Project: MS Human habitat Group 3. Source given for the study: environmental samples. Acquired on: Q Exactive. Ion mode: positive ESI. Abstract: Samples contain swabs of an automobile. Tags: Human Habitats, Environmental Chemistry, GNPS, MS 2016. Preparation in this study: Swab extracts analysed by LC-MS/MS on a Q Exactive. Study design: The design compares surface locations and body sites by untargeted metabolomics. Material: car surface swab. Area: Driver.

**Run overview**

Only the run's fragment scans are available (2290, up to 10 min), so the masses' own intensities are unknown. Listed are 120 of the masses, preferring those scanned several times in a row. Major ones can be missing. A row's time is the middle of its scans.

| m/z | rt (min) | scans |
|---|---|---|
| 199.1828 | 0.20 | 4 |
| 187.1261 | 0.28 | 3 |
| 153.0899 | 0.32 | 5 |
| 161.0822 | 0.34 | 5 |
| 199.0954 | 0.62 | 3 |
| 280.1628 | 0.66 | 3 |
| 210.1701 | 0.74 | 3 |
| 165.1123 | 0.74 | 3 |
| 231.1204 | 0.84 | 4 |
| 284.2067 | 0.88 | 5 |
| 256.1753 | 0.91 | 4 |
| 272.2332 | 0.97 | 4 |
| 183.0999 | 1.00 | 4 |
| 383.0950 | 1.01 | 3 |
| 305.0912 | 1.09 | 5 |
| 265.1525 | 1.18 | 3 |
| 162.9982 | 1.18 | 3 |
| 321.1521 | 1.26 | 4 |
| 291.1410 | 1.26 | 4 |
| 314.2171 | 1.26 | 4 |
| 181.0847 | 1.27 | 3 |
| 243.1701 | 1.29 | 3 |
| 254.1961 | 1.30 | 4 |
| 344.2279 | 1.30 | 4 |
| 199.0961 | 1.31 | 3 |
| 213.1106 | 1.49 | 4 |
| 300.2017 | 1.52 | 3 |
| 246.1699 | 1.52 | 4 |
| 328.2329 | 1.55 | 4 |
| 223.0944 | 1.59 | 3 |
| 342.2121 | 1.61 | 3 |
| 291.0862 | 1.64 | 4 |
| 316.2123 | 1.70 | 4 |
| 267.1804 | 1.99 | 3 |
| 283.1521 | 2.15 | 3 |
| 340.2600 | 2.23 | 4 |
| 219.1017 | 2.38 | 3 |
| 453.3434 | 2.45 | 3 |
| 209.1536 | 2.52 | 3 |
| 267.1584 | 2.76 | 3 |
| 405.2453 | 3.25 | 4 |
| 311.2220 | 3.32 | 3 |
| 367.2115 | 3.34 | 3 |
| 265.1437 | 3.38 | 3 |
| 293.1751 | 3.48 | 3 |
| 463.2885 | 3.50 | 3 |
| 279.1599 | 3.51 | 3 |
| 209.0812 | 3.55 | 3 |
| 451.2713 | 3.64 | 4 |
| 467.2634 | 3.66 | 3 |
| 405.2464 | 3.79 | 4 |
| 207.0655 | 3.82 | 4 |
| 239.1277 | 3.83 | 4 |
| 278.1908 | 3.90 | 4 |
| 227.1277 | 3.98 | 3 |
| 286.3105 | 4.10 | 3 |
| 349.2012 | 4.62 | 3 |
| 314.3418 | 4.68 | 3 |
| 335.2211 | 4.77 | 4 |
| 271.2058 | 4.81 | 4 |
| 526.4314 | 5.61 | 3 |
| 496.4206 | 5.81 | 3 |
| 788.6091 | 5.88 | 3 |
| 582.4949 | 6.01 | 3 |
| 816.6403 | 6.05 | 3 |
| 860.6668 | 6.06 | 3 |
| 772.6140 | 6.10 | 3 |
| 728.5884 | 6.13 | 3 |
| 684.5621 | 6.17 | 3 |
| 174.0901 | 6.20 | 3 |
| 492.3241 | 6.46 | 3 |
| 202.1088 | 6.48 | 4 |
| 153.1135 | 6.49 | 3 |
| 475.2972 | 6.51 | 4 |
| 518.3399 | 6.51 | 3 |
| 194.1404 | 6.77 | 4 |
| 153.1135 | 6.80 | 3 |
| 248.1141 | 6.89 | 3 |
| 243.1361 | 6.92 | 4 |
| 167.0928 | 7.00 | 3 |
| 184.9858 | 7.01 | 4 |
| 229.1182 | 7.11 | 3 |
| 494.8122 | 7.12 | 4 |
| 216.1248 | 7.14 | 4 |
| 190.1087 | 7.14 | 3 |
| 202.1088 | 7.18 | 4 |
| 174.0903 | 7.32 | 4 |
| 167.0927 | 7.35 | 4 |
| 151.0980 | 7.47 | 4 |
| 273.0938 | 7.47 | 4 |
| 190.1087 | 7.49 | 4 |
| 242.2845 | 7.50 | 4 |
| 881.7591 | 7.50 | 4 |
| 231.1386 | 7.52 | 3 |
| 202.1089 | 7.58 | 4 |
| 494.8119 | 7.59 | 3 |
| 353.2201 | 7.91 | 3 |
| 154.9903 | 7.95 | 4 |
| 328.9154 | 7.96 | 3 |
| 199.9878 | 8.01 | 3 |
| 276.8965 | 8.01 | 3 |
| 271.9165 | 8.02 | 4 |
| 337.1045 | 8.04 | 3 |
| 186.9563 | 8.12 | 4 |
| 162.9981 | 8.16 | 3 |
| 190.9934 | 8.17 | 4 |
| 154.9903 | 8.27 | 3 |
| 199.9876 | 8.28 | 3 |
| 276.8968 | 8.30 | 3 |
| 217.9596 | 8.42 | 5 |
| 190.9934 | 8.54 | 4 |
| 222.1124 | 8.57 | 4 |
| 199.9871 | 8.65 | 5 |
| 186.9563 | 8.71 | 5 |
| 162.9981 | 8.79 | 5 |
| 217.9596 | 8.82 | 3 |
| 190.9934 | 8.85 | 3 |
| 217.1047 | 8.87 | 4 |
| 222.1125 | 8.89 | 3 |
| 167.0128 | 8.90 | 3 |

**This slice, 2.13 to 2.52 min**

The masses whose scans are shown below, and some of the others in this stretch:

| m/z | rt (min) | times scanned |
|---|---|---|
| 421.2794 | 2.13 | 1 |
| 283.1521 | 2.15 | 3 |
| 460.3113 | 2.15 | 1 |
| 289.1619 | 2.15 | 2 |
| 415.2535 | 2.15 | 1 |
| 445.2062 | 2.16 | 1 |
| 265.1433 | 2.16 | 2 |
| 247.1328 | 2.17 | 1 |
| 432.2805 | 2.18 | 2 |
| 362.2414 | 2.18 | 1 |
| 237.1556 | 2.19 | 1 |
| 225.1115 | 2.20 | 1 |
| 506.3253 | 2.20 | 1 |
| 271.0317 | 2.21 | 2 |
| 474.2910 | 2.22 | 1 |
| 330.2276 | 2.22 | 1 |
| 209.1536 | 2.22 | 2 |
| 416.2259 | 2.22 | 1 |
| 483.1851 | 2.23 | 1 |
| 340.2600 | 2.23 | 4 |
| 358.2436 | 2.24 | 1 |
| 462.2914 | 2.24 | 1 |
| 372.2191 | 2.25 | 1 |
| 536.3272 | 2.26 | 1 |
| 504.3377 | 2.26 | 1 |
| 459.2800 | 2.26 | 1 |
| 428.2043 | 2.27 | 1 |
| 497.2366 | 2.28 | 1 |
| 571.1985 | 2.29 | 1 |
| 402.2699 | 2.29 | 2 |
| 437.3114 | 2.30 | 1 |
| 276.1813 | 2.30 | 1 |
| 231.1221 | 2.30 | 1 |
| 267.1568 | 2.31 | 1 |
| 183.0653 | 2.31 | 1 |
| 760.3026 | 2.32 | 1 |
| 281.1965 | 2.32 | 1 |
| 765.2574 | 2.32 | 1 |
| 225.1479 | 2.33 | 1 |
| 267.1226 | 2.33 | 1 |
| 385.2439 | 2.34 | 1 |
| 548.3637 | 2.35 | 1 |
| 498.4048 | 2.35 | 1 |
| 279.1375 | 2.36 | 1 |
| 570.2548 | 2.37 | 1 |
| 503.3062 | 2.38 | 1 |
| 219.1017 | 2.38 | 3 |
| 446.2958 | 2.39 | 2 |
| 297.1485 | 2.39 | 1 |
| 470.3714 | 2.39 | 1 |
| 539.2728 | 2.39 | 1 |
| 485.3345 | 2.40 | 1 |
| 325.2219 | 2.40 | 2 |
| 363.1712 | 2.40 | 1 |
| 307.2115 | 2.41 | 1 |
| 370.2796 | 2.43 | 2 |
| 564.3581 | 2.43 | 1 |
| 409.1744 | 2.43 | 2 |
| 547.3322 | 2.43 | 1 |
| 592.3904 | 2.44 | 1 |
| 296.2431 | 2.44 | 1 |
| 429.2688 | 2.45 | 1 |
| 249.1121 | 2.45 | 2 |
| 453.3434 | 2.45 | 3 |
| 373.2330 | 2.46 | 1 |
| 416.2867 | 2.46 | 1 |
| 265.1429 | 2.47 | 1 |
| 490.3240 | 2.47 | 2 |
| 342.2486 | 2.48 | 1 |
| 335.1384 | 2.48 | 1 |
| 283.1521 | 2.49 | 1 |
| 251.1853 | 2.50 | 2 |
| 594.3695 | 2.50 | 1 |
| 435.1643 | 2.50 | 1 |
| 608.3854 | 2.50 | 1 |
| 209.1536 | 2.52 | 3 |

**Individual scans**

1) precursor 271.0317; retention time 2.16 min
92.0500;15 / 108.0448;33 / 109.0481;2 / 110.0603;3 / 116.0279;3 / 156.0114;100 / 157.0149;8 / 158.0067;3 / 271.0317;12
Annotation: Neutral formula C9H10N4O2S2 ([M+H]+); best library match sulfamethizole, SMILES Cc1nnc(NS(=O)(=O)c2ccc(N)cc2)s1. Belongs to Benzene and substituted derivatives.
Assigned peaks:
  92.0500: C6H6N+ from *c1ccc(N)cc1
  108.0448: C6H6NO+ loss of C3H5N3OS2
  116.0279: C3H6N3S+ loss of C6H5NO2S
  156.0114: C6H6NO2S+ from *S(=O)(=O)c1ccc(N)cc1
  271.0317: C9H11N4O2S2+ (precursor)

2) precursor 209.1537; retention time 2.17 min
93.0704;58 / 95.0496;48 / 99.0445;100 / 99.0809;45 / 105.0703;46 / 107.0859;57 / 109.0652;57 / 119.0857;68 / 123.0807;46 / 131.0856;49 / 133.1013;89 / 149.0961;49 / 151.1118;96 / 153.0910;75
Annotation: Composition C13H21O2+; not identified further. (p = 1.00).
Assigned peaks:
  93.0704: C7H9+ loss of C6H12O2
  95.0496: C6H7O+ loss of C7H14O
  99.0445: C5H7O2+ loss of C8H14
  99.0809: C6H11O+ loss of C7H10O
  105.0703: C8H9+ loss of C5H12O2
  107.0859: C8H11+ loss of C5H10O2
  109.0652: C7H9O+ loss of C6H12O
  119.0857: C9H11+ loss of C4H10O2
  123.0807: C8H11O+ loss of C5H10O
  131.0856: C10H11+
  149.0961: C10H13O+ loss of C3H8O
  151.1118: C10H15O+ loss of C3H6O
  153.0910: C9H13O2+ loss of C4H8

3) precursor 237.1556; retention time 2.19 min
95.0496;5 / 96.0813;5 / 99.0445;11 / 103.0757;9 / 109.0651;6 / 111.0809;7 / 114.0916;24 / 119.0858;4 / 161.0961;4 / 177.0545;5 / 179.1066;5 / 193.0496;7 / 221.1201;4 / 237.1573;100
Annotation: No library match. Candidate ion formulas, none certain: C8H21N4O4+, score 0.19.

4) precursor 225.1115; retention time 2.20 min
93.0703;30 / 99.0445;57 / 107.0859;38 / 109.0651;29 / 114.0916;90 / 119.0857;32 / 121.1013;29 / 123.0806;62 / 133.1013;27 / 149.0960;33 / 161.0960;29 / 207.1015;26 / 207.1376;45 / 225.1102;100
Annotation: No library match. Formula: undetermined. Neutral losses: H2O to 207.1015, CH2O2 + H2O to 161.0960, C5H8O4 to 93.0703. Low-mass fragments fit 123.0806 C8H11O+, 121.1013 C9H13+, 119.0857 C9H11+, 114.0916 C6H12NO+, 109.0651 C7H9O+, 107.0859 C8H11+, 99.0445 C5H7O2+, 93.0703 C7H9+.

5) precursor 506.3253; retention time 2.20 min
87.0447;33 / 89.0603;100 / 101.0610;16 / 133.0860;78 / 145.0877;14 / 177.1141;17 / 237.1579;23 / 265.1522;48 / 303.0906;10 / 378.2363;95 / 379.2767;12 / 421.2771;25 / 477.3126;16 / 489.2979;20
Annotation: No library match. Formula: undetermined. Neutral losses: NH3 to 489.2979. Low-mass fragments fit 89.0603 C4H9O2+, 87.0447 C4H7O2+. Possible markers: 89.0603 (polyethylene glycol unit).

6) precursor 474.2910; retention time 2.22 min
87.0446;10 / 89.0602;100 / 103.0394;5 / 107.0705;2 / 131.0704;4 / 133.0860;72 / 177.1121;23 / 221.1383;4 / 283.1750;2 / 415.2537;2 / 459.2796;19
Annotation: C20H44NO11+; most likely C20H40O11 as [M+NH4]+. No structure assigned. (p = 0.88).
Possible structures for C20H40O11 [M+NH4]+ (probability):
  O=C(O)CCCOCCOCCOCCOCCOCCOCCOCCOCCO (in silico), p=0.07
  COC(=O)CCOCCOCCOCCOCCOCCOCCOCCOCCO, p=0.06
  none of these, p=0.87
Assigned peaks:
  87.0446: C4H7O2+
  89.0602: C4H9O2+
  103.0394: C4H7O3+
  177.1121: C8H17O4+

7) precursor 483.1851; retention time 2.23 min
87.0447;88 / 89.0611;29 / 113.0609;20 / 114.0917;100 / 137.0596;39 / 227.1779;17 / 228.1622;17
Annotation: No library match. Formula: undetermined. Low-mass fragments fit 114.0917 C6H12NO+, 87.0447 C4H7O2+.

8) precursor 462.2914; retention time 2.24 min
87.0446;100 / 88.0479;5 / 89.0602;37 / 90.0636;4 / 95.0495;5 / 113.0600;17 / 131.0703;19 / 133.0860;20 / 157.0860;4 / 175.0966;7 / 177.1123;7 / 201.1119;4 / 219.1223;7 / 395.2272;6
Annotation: C19H44NO11+; most likely C19H40O11 as [M+NH4]+. No structure assigned. (p = 0.75). Class: Organooxygen compounds.
Possible structures for C19H40O11 [M+NH4]+ (probability):
  COC(O)COCCOCCOCCOCCOCCOCCOCCOCCO, p=0.18
  OCCOCCOCCOCCOCCOCCOCCOCCOCCOCO, p=0.05
  none of these, p=0.77
Assigned peaks:
  87.0446: C4H7O2+
  89.0602: C4H9O2+
  95.0495: C6H7O+
  113.0600: C6H9O2+
  131.0703: C6H11O3+
  175.0966: C8H15O4+
  177.1123: C8H17O4+
  219.1223: C10H19O5+
  395.2272: C18H35O9+

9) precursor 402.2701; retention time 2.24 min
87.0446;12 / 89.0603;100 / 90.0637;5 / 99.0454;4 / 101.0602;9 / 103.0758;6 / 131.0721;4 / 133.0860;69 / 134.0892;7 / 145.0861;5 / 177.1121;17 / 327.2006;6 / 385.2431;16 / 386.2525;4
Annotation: C17H40NO9+; most likely C17H36O9 as [M+NH4]+. No structure assigned. (p = 0.98). Class: Organooxygen compounds.
Possible structures for C17H36O9 [M+NH4]+ (probability):
  COCCOCCOCCOCCOCCOCCOCCOCCO, p=0.10
  CC(O)COCCOCCOCCOCCOCCOCCOCCO, p=0.04
  OCCCOCCOCCOCCOCCOCCOCCOCCO (in silico), p=0.03
  none of these, p=0.83
Assigned peaks:
  87.0446: C4H7O2+
  89.0603: C4H9O2+
  101.0602: C5H9O2+
  103.0758: C5H11O2+
  145.0861: C7H13O3+
  177.1121: C8H17O4+
  327.2006: C14H31O8+ loss of C3H9NO
  385.2431: C17H37O9+ loss of NH3

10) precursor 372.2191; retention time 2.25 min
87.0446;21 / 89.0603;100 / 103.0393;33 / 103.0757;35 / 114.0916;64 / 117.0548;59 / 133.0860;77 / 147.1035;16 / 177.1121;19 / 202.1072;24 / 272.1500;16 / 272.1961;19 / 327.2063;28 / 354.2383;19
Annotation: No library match. Candidate ion formulas, none certain: C19H34NO4S+, score 0.17. Low-mass fragments fit 117.0548 C5H9O3+, 114.0916 C6H12NO+, 103.0757 C5H11O2+, 103.0393 C4H7O3+, 89.0603 C4H9O2+, 87.0446 C4H7O2+. Possible markers: 89.0603 (polyethylene glycol unit).

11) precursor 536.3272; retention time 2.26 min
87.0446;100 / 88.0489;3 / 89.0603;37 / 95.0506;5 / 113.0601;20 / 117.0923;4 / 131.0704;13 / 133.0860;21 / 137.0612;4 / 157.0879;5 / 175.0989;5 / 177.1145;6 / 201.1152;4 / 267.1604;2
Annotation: C22H50NO13+; most likely C22H46O13 as [M+NH4]+. No structure assigned. (p = 0.83). Class: Organooxygen compounds.
Assigned peaks:
  87.0446: C4H7O2+
  89.0603: C4H9O2+
  113.0601: C6H9O2+
  131.0704: C6H11O3+

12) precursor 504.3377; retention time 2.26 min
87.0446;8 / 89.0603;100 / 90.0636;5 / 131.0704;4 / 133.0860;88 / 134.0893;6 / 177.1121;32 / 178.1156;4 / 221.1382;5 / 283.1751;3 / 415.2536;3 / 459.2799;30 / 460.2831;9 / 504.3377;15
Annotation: Tentatively CCOCCOCCOCCOCCOCCOCCOCCOCCOCCOCCO (C22H46O11, [M+NH4]+). (p = 0.64).
Possible structures for C22H46O11 [M+NH4]+ (probability):
  CCOCCOCCOCCOCCOCCOCCOCCOCCOCCOCCO, p=0.64
  OCCOCCOCCOCCOCCCCOCCOCCOCCOCCOCCO, p=0.03
  none of these, p=0.33
Assigned peaks:
  87.0446: C4H7O2+
  89.0603: C4H9O2+
  131.0704: C6H11O3+
  177.1121: C8H17O4+
  221.1382: C10H21O5+
  459.2799: C20H43O11+ loss of C2H7N
  504.3377: C22H50NO11+ (precursor)

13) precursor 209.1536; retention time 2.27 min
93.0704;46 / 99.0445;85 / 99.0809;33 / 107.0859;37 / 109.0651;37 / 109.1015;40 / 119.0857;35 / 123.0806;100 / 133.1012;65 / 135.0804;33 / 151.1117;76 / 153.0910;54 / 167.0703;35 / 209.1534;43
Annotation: Precursor ion composition C13H21O2+; no structure assigned.
Assigned peaks:
  93.0704: C7H9+ loss of C6H12O2
  99.0445: C5H7O2+ loss of C8H14
  99.0809: C6H11O+ loss of C7H10O
  107.0859: C8H11+ loss of C5H10O2
  109.0651: C7H9O+ loss of C6H12O
  109.1015: C8H13+ loss of C5H8O2
  119.0857: C9H11+ loss of C4H10O2
  123.0806: C8H11O+ loss of C5H10O
  135.0804: C9H11O+ loss of C4H10O
  151.1117: C10H15O+ loss of C3H6O
  153.0910: C9H13O2+ loss of C4H8
  209.1534: C13H21O2+ (precursor)

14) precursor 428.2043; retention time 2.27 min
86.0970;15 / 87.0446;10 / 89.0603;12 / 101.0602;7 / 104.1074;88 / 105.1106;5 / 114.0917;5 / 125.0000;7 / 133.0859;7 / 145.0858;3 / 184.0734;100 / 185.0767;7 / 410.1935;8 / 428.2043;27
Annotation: Probably LPC 9:1;O2, C17H34NO9P, as [M+H]+. (p = 0.75).
Assigned peaks:
  86.0970: C5H12N+
  87.0446: C4H7O2+
  89.0603: C4H9O2+
  101.0602: C5H9O2+
  104.1074: C5H14NO+
  114.0917: C6H12NO+
  125.0000: C2H6O4P+
  184.0734: C5H15NO4P+
  410.1935: C17H33NO8P+ loss of H2O
  428.2043: C17H35NO9P+ (precursor)

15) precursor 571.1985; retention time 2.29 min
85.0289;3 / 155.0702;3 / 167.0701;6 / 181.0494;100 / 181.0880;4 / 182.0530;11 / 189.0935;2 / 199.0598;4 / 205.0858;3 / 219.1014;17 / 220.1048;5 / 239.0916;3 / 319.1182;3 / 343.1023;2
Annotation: Tentative composition C26H35O14+. (p = 0.88).
Assigned peaks:
  167.0701: C9H11O3+
  181.0494: C9H9O4+
  199.0598: C9H11O5+
  219.1014: C13H15O3+

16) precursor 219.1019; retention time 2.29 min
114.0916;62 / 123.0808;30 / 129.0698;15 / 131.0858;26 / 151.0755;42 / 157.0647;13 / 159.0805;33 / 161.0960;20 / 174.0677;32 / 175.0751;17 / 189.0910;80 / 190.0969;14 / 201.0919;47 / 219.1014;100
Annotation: Composition C13H15O3+; not identified further. This scan alone may not settle the call. (p = 0.98).
Assigned peaks:
  123.0808: C8H11O+ loss of C5H4O2
  129.0698: C10H9+ loss of C3H6O3
  131.0858: C10H11+ loss of C3H4O3
  151.0755: C9H11O2+ loss of C4H4O
  157.0647: C11H9O+ loss of C2H6O2
  159.0805: C11H11O+ loss of C2H4O2
  161.0960: C11H13O+ loss of C2H2O2
  174.0677: C11H10O2+•
  175.0751: C11H11O2+ loss of C2H4O
  189.0910: C12H13O2+ loss of CH2O
  201.0919: C13H13O2+ loss of H2O
  219.1014: C13H15O3+ (precursor)

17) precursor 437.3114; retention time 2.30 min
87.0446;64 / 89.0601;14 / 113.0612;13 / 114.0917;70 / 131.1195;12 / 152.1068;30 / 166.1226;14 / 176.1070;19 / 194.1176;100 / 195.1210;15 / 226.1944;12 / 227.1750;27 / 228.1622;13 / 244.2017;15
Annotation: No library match. Candidate ion formulas, none certain: C23H41N4O4+, score 0.12. Low-mass fragments fit 114.0917 C6H12NO+, 89.0601 C4H9O2+, 87.0446 C4H7O2+.

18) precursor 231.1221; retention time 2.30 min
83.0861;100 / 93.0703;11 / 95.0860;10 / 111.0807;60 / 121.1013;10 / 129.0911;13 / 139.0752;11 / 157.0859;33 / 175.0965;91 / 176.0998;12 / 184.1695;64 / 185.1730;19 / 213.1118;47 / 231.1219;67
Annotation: C11H19O5+; most likely C11H18O5 as [M+H]+. No structure assigned. (p = 0.81).
Possible structures for C11H18O5 [M+H]+ (probability):
  8-(oxiran-2-ylmethoxy)-8-oxooctanoic acid, O=C(O)CCCCCCC(=O)OCC1CO1, p=0.23
  none of these, p=0.77
Assigned peaks:
  83.0861: C6H11+ loss of C5H8O5
  93.0703: C7H9+ loss of C4H10O5
  95.0860: C7H11+ loss of C4H8O5
  111.0807: C7H11O+ loss of C4H8O4
  121.1013: C9H13+ loss of C2H6O5
  129.0911: C7H13O2+ loss of C4H6O3
  139.0752: C8H11O2+ loss of C3H8O3
  157.0859: C8H13O3+ loss of C3H6O2
  175.0965: C8H15O4+ loss of C3H4O
  213.1118: C11H17O4+ loss of H2O
  231.1219: C11H19O5+ (precursor)

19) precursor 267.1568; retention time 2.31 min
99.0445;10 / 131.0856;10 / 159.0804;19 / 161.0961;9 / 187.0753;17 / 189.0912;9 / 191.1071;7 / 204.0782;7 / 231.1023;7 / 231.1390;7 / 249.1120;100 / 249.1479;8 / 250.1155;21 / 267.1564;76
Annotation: Tentative composition C13H24NaO4+. This scan alone may not settle the call.

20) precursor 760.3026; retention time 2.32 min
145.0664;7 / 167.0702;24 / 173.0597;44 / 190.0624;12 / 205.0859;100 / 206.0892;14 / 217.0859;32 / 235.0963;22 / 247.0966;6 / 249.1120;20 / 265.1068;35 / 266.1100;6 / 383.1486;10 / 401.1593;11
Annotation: Putatively Eleutheroside E (C34H46O18, [M+NH4]+): COc1cc(C2OCC3C(c4cc(OC)c(OC5OC(CO)C(O)C(O)C5O)c(OC)c4)OCC23)cc(OC)c1OC1OC(CO)C(O)C(O)C1O Isomers are not excluded. Class: Lignan glycosides.
Assigned peaks:
  167.0702: C9H11O3+
  173.0597: C11H9O2+
  190.0624: C11H10O3+•
  205.0859: C12H13O3+
  217.0859: C13H13O3+
  235.0963: C13H15O4+
  247.0966: C14H15O4+
  265.1068: C14H17O5+
  383.1486: C22H23O6+
  401.1593: C22H25O7+

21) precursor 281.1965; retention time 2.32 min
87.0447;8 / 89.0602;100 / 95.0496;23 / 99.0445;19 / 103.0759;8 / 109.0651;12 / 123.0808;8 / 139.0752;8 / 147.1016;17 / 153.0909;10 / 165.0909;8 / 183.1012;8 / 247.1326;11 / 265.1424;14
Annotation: C13H29O6+; most likely C13H28O6 as [M+H]+. No structure assigned. (p = 0.77).
Assigned peaks:
  87.0447: C4H7O2+
  89.0602: C4H9O2+ loss of C9H20O4
  95.0496: C6H7O+
  99.0445: C5H7O2+
  103.0759: C5H11O2+ loss of C8H18O4
  109.0651: C7H9O+
  123.0808: C8H11O+
  139.0752: C8H11O2+
  147.1016: C7H15O3+ loss of C6H14O3
  153.0909: C9H13O2+
  165.0909: C10H13O2+
  183.1012: C10H15O3+

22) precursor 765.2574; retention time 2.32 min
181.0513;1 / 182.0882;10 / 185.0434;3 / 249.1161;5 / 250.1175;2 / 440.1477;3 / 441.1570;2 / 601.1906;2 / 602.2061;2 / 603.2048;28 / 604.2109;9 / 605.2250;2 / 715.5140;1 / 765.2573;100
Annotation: Elutes with scan 20, and together they fit one molecule, C34H46O18, as [M+NH4]+ there and [M+Na]+ here. [M+Na]+ of C34H46O18; probably Eleutheroside E, COc1cc(C2OCC3C(c4cc(OC)c(OC5OC(CO)C(O)C(O)C5O)c(OC)c4)OCC23)cc(OC)c1OC1OC(CO)C(O)C(O)C1O or a near isomer. (p = 0.76). Class: Lignan glycosides.
Assigned peaks:
  440.1477: C24H24O8+•
  601.1906: C28H34NaO13+ loss of C6H12O5
  603.2048: C28H36NaO13+ loss of C6H10O5
  765.2573: C34H46NaO18+ (precursor)

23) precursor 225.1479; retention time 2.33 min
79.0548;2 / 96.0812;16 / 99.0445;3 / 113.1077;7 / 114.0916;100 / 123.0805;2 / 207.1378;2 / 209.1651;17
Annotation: C13H21O3+; most likely C13H20O3 as [M+H]+. No structure assigned. Some main peaks are unassigned, so the spectrum may be mixed.

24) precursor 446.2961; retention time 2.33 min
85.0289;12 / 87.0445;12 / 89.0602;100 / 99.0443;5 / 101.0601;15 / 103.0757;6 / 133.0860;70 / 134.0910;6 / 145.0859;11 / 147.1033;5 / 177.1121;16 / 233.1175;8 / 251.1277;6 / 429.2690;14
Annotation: C19H44NO10+; most likely C19H40O10 as [M+NH4]+. No structure assigned. (p = 0.95). Class: Organooxygen compounds.
Possible structures for C19H40O10 [M+NH4]+ (probability):
  CC(O)COCCOCCOCCOCCOCCOCCOCCOCCO, p=0.27
  CC(CO)OCCOCCOCCOCCOCCOCCOCCOCCO (in silico), p=0.09
  nonaethylene glycol monomethyl ether, COCCOCCOCCOCCOCCOCCOCCOCCOCCO, p=0.07
  OCCCOCCOCCOCCOCCOCCOCCOCCOCCO (in silico), p=0.04
  none of these, p=0.53
Assigned peaks:
  85.0289: C4H5O2+
  87.0445: C4H7O2+
  89.0602: C4H9O2+
  99.0443: C5H7O2+
  101.0601: C5H9O2+
  103.0757: C5H11O2+
  145.0859: C7H13O3+
  177.1121: C8H17O4+
  233.1175: C14H17O3+
  429.2690: C19H41O10+ loss of NH3

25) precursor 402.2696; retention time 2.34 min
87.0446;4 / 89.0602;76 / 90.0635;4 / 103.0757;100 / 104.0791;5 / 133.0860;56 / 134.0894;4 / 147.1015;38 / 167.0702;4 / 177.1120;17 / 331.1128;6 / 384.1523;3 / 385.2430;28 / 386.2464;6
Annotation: [M+NH4]+ of C17H36O9, probably COCCOCCOCCOCCOCCOCCOCCOCCO. (p = 0.77). Class: Organooxygen compounds.
Possible structures for C17H36O9 [M+NH4]+ (probability):
  COCCOCCOCCOCCOCCOCCOCCOCCO, p=0.77
  none of these, p=0.23
Assigned peaks:
  87.0446: C4H7O2+
  89.0602: C4H9O2+
  103.0757: C5H11O2+ from *CCOCCOC
  147.1015: C7H15O3+ from *CCOCCOCCOC
  177.1120: C8H17O4+
  385.2430: C17H37O9+ loss of NH3

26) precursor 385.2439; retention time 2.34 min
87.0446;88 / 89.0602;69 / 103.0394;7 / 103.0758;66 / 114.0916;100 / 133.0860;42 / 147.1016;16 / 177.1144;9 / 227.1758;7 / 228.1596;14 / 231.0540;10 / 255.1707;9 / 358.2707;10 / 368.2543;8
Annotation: Comes out with scan 25, and together they fit one molecule, C17H36O9, as [M+NH4]+ there and [M+H]+ here. That would make the ion C17H37O9+.
Possible structures for C17H36O9 [M+H]+ (probability):
  COCCOCCOCCOCCOCCOCCOCCOCCO, p=0.49
  none of these, p=0.51
Assigned peaks:
  87.0446: C4H7O2+
  89.0602: C4H9O2+
  103.0394: C4H7O3+
  103.0758: C5H11O2+
  147.1016: C7H15O3+

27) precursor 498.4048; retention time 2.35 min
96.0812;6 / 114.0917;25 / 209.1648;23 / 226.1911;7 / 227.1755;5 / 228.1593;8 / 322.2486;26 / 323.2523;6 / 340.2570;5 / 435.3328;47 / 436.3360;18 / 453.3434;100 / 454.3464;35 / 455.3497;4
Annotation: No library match. Formula: undetermined. Low-mass fragments fit 114.0917 C6H12NO+, 96.0812 C6H10N+.

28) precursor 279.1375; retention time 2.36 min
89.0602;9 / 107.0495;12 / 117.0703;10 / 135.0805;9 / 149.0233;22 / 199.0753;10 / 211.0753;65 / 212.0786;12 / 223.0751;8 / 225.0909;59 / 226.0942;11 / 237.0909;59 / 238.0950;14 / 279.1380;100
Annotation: Tentatively Oc1ccc2cc1Oc1ccc(cc1)CCC=CC=CC2 or a related isomer (C19H18O2, [M+H]+). (p = 0.51).
Possible structures for C19H18O2 [M+H]+ (probability):
  Oc1ccc2cc1Oc1ccc(cc1)CCC=CC=CC2, p=0.24
  Oc1ccc2cc1-c1cc(ccc1O)CCC=CC=CC2, p=0.03
  none of these, p=0.73
Assigned peaks:
  107.0495: C7H7O+ loss of C12H12O
  117.0703: C9H9+ loss of C10H10O2
  135.0805: C9H11O+ loss of C10H8O
  199.0753: C13H11O2+ loss of C6H8
  211.0753: C14H11O2+ loss of C5H8
  223.0751: C15H11O2+ loss of C4H8
  225.0909: C15H13O2+ loss of C4H6
  237.0909: C16H13O2+ loss of C3H6
  279.1380: C19H19O2+ (precursor)

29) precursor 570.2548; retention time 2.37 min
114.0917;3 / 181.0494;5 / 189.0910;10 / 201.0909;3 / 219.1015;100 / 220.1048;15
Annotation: Tentatively 5'-Methoxyisolariciresinol 3alpha-O-beta-glucopyranoside, COc1cc2c(cc1O)C(c1cc(OC)c(O)c(OC)c1)C(COC1OC(CO)C(O)C(O)C1O)C(CO)C2 or a related isomer (C27H36O12, [M+NH4]+). (p = 0.53). Class: Lignan glycosides.
Possible structures for C27H36O12 [M+NH4]+ (probability):
  5'-Methoxyisolariciresinol 3alpha-O-beta-glucopyranoside, COc1cc2c(cc1O)C(c1cc(OC)c(O)c(OC)c1)C(COC1OC(CO)C(O)C(O)C1O)C(CO)C2, p=0.18
  Lyoniside, COc1cc(C2c3c(cc(OC)c(O)c3OC)CC(CO)C2COC2OCC(O)C(O)C2O)cc(OC)c1O, p=0.13
  none of these, p=0.69
Assigned peaks:
  181.0494: C9H9O4+
  189.0910: C12H13O2+
  219.1015: C13H15O3+

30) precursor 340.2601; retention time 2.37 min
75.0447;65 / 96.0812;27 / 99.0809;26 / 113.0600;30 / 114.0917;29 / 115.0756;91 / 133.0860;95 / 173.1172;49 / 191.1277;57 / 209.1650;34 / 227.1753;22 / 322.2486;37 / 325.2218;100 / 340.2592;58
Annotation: Tentative composition C18H34N3O3+. (p = 0.89).
Assigned peaks:
  75.0447: C3H7O2+
  96.0812: C6H10N+
  99.0809: C6H11O+
  113.0600: C6H9O2+
  114.0917: C6H12NO+
  115.0756: C6H11O2+
  173.1172: C9H17O3+ loss of C9H17N3
  209.1650: C12H21N2O+ loss of C6H13NO2
  227.1753: C12H23N2O2+ loss of C6H11NO
  322.2486: C18H32N3O2+ loss of H2O
  340.2592: C18H34N3O3+ (precursor)

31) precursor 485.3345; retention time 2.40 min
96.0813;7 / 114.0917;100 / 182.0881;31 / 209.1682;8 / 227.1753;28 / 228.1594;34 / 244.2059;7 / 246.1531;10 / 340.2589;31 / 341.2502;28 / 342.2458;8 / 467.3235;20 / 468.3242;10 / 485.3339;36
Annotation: C24H45N4O6+; most likely C24H44N4O6 as [M+H]+. No structure assigned. (p = 0.88). Class: Carboxylic acids and derivatives.
Assigned peaks:
  96.0813: C6H10N+
  114.0917: C6H12NO+
  227.1753: C12H23N2O2+
  228.1594: C12H22NO3+
  244.2059: C17H26N+
  340.2589: C18H34N3O3+ loss of C6H11NO3
  467.3235: C24H43N4O5+ loss of H2O
  485.3339: C24H45N4O6+ (precursor)

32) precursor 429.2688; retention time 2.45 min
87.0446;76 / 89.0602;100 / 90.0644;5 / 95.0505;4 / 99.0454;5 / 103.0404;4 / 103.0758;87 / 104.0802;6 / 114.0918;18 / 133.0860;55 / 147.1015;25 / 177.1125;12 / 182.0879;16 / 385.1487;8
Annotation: Appears at about the same time as scan 24, and together they fit one molecule, C19H40O10, as [M+NH4]+ there and [M+H]+ here. [M+H]+ of C19H40O10, probably nonaethylene glycol monomethyl ether, COCCOCCOCCOCCOCCOCCOCCOCCOCCO. (p = 0.74). Class: Organooxygen compounds.
Possible structures for C19H40O10 [M+H]+ (probability):
  nonaethylene glycol monomethyl ether, COCCOCCOCCOCCOCCOCCOCCOCCOCCO, p=0.74
  none of these, p=0.26
Assigned peaks:
  87.0446: C4H7O2+
  89.0602: C4H9O2+
  103.0758: C5H11O2+ from *CCOCCOC
  147.1015: C7H15O3+ from *CCOCCOCCOC
  177.1125: C8H17O4+

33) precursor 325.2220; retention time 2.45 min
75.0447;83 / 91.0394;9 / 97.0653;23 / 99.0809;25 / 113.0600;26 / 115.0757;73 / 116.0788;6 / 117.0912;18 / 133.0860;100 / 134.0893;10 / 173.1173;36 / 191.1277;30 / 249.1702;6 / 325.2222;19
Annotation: C15H33O7+; most likely C15H32O7 as [M+H]+. No structure assigned. (p = 0.97).
Possible structures for C15H32O7 [M+H]+ (probability):
  CC(O)COCC(COCC(C)OCC(C)O)OCC(C)O, p=0.12
  CC(O)COC(C)COCC(O)COC(C)COC(C)CO, p=0.05
  none of these, p=0.83
Assigned peaks:
  75.0447: C3H7O2+
  91.0394: C3H7O3+
  97.0653: C6H9O+
  99.0809: C6H11O+
  113.0600: C6H9O2+
  115.0757: C6H11O2+
  117.0912: C6H13O2+
  173.1173: C9H17O3+
  191.1277: C9H19O4+ loss of C6H14O3
  249.1702: C12H25O5+ loss of C3H8O2
  325.2222: C15H33O7+ (precursor)

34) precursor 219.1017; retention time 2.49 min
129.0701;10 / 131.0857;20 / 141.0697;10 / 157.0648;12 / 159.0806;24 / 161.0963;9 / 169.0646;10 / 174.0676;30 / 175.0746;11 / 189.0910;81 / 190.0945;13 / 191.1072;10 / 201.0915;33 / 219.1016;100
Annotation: Composition C13H15O3+; not identified further. (p = 1.00).
Assigned peaks:
  129.0701: C10H9+ loss of C3H6O3
  131.0857: C10H11+ loss of C3H4O3
  141.0697: C11H9+ loss of C2H6O3
  157.0648: C11H9O+ loss of C2H6O2
  159.0806: C11H11O+ loss of C2H4O2
  161.0963: C11H13O+ loss of C2H2O2
  169.0646: C12H9O+
  174.0676: C11H10O2+•
  175.0746: C11H11O2+ loss of C2H4O
  189.0910: C12H13O2+ loss of CH2O
  191.1072: C12H15O2+ loss of CO
  201.0915: C13H13O2+ loss of H2O
  219.1016: C13H15O3+ (precursor)

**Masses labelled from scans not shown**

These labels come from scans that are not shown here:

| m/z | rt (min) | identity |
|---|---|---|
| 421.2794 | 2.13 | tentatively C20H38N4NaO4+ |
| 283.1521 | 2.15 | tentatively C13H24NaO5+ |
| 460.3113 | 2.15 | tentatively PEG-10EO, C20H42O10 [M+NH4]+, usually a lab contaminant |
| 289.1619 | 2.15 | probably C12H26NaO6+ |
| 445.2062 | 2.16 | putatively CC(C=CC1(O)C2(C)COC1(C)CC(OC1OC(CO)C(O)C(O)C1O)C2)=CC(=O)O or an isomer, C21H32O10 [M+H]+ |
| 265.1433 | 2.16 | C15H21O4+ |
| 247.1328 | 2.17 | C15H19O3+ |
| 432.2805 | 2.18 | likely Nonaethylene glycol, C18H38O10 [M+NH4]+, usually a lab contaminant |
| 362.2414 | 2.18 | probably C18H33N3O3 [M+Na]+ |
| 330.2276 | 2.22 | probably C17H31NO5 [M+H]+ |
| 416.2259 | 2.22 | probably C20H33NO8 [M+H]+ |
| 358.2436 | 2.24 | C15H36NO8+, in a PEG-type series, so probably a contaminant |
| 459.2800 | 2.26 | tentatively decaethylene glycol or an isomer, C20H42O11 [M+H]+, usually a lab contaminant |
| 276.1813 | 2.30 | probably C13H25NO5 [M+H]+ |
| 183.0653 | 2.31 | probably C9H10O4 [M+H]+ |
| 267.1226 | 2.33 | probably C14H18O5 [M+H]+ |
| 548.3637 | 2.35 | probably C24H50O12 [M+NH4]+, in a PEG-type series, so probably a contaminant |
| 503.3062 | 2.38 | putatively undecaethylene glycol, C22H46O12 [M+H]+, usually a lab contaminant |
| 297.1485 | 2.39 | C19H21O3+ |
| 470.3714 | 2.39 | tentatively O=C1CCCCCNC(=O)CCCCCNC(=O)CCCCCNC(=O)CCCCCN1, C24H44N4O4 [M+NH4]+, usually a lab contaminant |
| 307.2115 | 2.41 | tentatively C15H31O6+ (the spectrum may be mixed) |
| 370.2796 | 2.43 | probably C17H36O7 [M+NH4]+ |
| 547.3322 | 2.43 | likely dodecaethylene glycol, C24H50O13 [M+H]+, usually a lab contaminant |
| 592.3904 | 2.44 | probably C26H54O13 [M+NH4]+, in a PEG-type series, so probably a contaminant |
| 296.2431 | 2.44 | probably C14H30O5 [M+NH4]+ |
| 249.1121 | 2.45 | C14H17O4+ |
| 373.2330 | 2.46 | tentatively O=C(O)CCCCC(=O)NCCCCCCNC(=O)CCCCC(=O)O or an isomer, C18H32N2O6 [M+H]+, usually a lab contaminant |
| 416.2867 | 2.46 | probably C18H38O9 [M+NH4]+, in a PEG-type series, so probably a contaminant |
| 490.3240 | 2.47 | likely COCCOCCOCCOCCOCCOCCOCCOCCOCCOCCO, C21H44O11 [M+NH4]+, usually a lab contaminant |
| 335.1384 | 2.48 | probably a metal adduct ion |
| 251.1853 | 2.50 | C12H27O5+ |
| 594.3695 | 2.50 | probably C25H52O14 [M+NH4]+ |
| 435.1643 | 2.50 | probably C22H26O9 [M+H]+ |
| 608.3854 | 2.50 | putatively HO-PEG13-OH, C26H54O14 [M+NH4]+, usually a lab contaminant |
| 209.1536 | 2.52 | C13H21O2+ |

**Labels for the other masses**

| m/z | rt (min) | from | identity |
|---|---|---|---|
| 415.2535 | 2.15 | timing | probably [M+H]+ of the molecule that gives 432.2805 (likely Nonaethylene glycol), usually a lab contaminant |
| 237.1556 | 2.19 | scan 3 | unassigned |
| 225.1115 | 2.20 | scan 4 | unassigned |
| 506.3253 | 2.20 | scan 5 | unassigned |
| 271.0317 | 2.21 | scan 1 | putatively sulfamethizole, C9H10N4O2S2 [M+H]+, often an added standard |
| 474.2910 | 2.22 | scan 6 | probably C20H40O11 [M+NH4]+ |
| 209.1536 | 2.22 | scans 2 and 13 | C13H21O2+ |
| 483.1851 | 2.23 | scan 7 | unassigned |
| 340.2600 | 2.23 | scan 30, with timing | probably [M+H]+ of the molecule that gives 362.2414 (C18H33N3O3) |
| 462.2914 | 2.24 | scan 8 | probably C19H40O11 [M+NH4]+ |
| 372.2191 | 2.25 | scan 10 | unassigned |
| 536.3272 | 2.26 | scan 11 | probably C22H46O13 [M+NH4]+ |
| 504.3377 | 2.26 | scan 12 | tentatively CCOCCOCCOCCOCCOCCOCCOCCOCCOCCOCCO, C22H46O11 [M+NH4]+, usually a lab contaminant |
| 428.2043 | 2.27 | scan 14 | likely LPC 9:1;O2, C17H34NO9P [M+H]+ |
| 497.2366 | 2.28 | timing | probably [M+K]+ of the molecule that gives 459.2800 (tentatively decaethylene glycol or an isomer), usually a lab contaminant |
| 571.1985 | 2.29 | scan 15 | tentatively C26H35O14+ |
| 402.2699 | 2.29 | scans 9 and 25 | likely COCCOCCOCCOCCOCCOCCOCCOCCO, C17H36O9 [M+NH4]+, usually a lab contaminant |
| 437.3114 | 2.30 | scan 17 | unassigned |
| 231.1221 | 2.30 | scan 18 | probably C11H18O5 [M+H]+ |
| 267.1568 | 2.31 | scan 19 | tentatively C13H24NaO4+ |
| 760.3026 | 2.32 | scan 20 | putatively Eleutheroside E or an isomer, C34H46O18 [M+NH4]+ |
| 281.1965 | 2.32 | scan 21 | probably C13H28O6 [M+H]+ |
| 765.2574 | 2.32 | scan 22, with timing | probably [M+Na]+ of the molecule that gives 760.3026 (putatively Eleutheroside E or an isomer) |
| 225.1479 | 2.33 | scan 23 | probably C13H20O3 [M+H]+ (the spectrum may be mixed) |
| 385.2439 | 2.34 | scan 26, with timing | probably [M+H]+ of the molecule that gives 402.2699 (likely COCCOCCOCCOCCOCCOCCOCCOCCO), usually a lab contaminant |
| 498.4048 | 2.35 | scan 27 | unassigned |
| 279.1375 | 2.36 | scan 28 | tentatively Oc1ccc2cc1Oc1ccc(cc1)CCC=CC=CC2 or an isomer, C19H18O2 [M+H]+ |
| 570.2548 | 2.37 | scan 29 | tentatively 5'-Methoxyisolariciresinol 3alpha-O-beta-glucopyranoside or an isomer, C27H36O12 [M+NH4]+ |
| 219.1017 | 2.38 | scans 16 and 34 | probably C13H15O3+ |
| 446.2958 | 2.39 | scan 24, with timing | probably [M+NH4]+ of the molecule that gives 429.2688 (likely nonaethylene glycol monomethyl ether), usually a lab contaminant |
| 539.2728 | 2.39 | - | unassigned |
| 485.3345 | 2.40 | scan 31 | probably C24H44N4O6 [M+H]+ |
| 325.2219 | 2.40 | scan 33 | probably C15H32O7 [M+H]+ |
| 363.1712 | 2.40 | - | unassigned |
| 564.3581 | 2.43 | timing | probably [M+NH4]+ of the molecule that gives 547.3322 (likely dodecaethylene glycol), usually a lab contaminant |
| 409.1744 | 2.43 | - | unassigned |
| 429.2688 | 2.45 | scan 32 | likely nonaethylene glycol monomethyl ether, C19H40O10 [M+H]+, usually a lab contaminant |
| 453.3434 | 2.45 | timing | probably [M+H]+ of the molecule that gives 470.3714 (tentatively O=C1CCCCCNC(=O)CCCCCNC(=O)CCCCCNC(=O)CCCCCN1), usually a lab contaminant |
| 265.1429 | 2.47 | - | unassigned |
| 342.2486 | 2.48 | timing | probably [M+NH4]+ of the molecule that gives 325.2219 (C15H32O7) |
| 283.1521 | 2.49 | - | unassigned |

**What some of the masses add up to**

- At 2.18 min, 2 masses probably come from one molecule, likely Nonaethylene glycol (C18H38O10), usually a lab contaminant: 432.2805 [M+NH4]+ and 415.2535 [M+H]+.
- At 2.18 min, 2 masses probably come from one molecule, C18H33N3O3: 362.2414 [M+Na]+ and 340.2600 [M+H]+.
- At 2.26 min, 2 masses probably come from one molecule, tentatively decaethylene glycol or an isomer (C20H42O11), usually a lab contaminant: 459.2800 [M+H]+ and 497.2366 [M+K]+.
- At 2.29 min, 2 masses probably come from one molecule, likely COCCOCCOCCOCCOCCOCCOCCOCCO (C17H36O9), usually a lab contaminant: 402.2699 [M+NH4]+ and 385.2439 [M+H]+.
- At 2.32 min, 2 masses probably come from one molecule, putatively Eleutheroside E or an isomer (C34H46O18): 760.3026 [M+NH4]+ and 765.2574 [M+Na]+.
- At 2.39 min, 2 masses probably come from one molecule, tentatively O=C1CCCCCNC(=O)CCCCCNC(=O)CCCCCNC(=O)CCCCCN1 (C24H44N4O4), usually a lab contaminant: 470.3714 [M+NH4]+ and 453.3434 [M+H]+.
- At 2.40 min, 2 masses probably come from one molecule, C15H32O7: 325.2219 [M+H]+ and 342.2486 [M+NH4]+.
- At 2.43 min, 2 masses probably come from one molecule, likely dodecaethylene glycol (C24H50O13), usually a lab contaminant: 547.3322 [M+H]+ and 564.3581 [M+NH4]+.
- At 2.45 min, 2 masses probably come from one molecule, likely nonaethylene glycol monomethyl ether (C19H40O10), usually a lab contaminant: 429.2688 [M+H]+ and 446.2958 [M+NH4]+.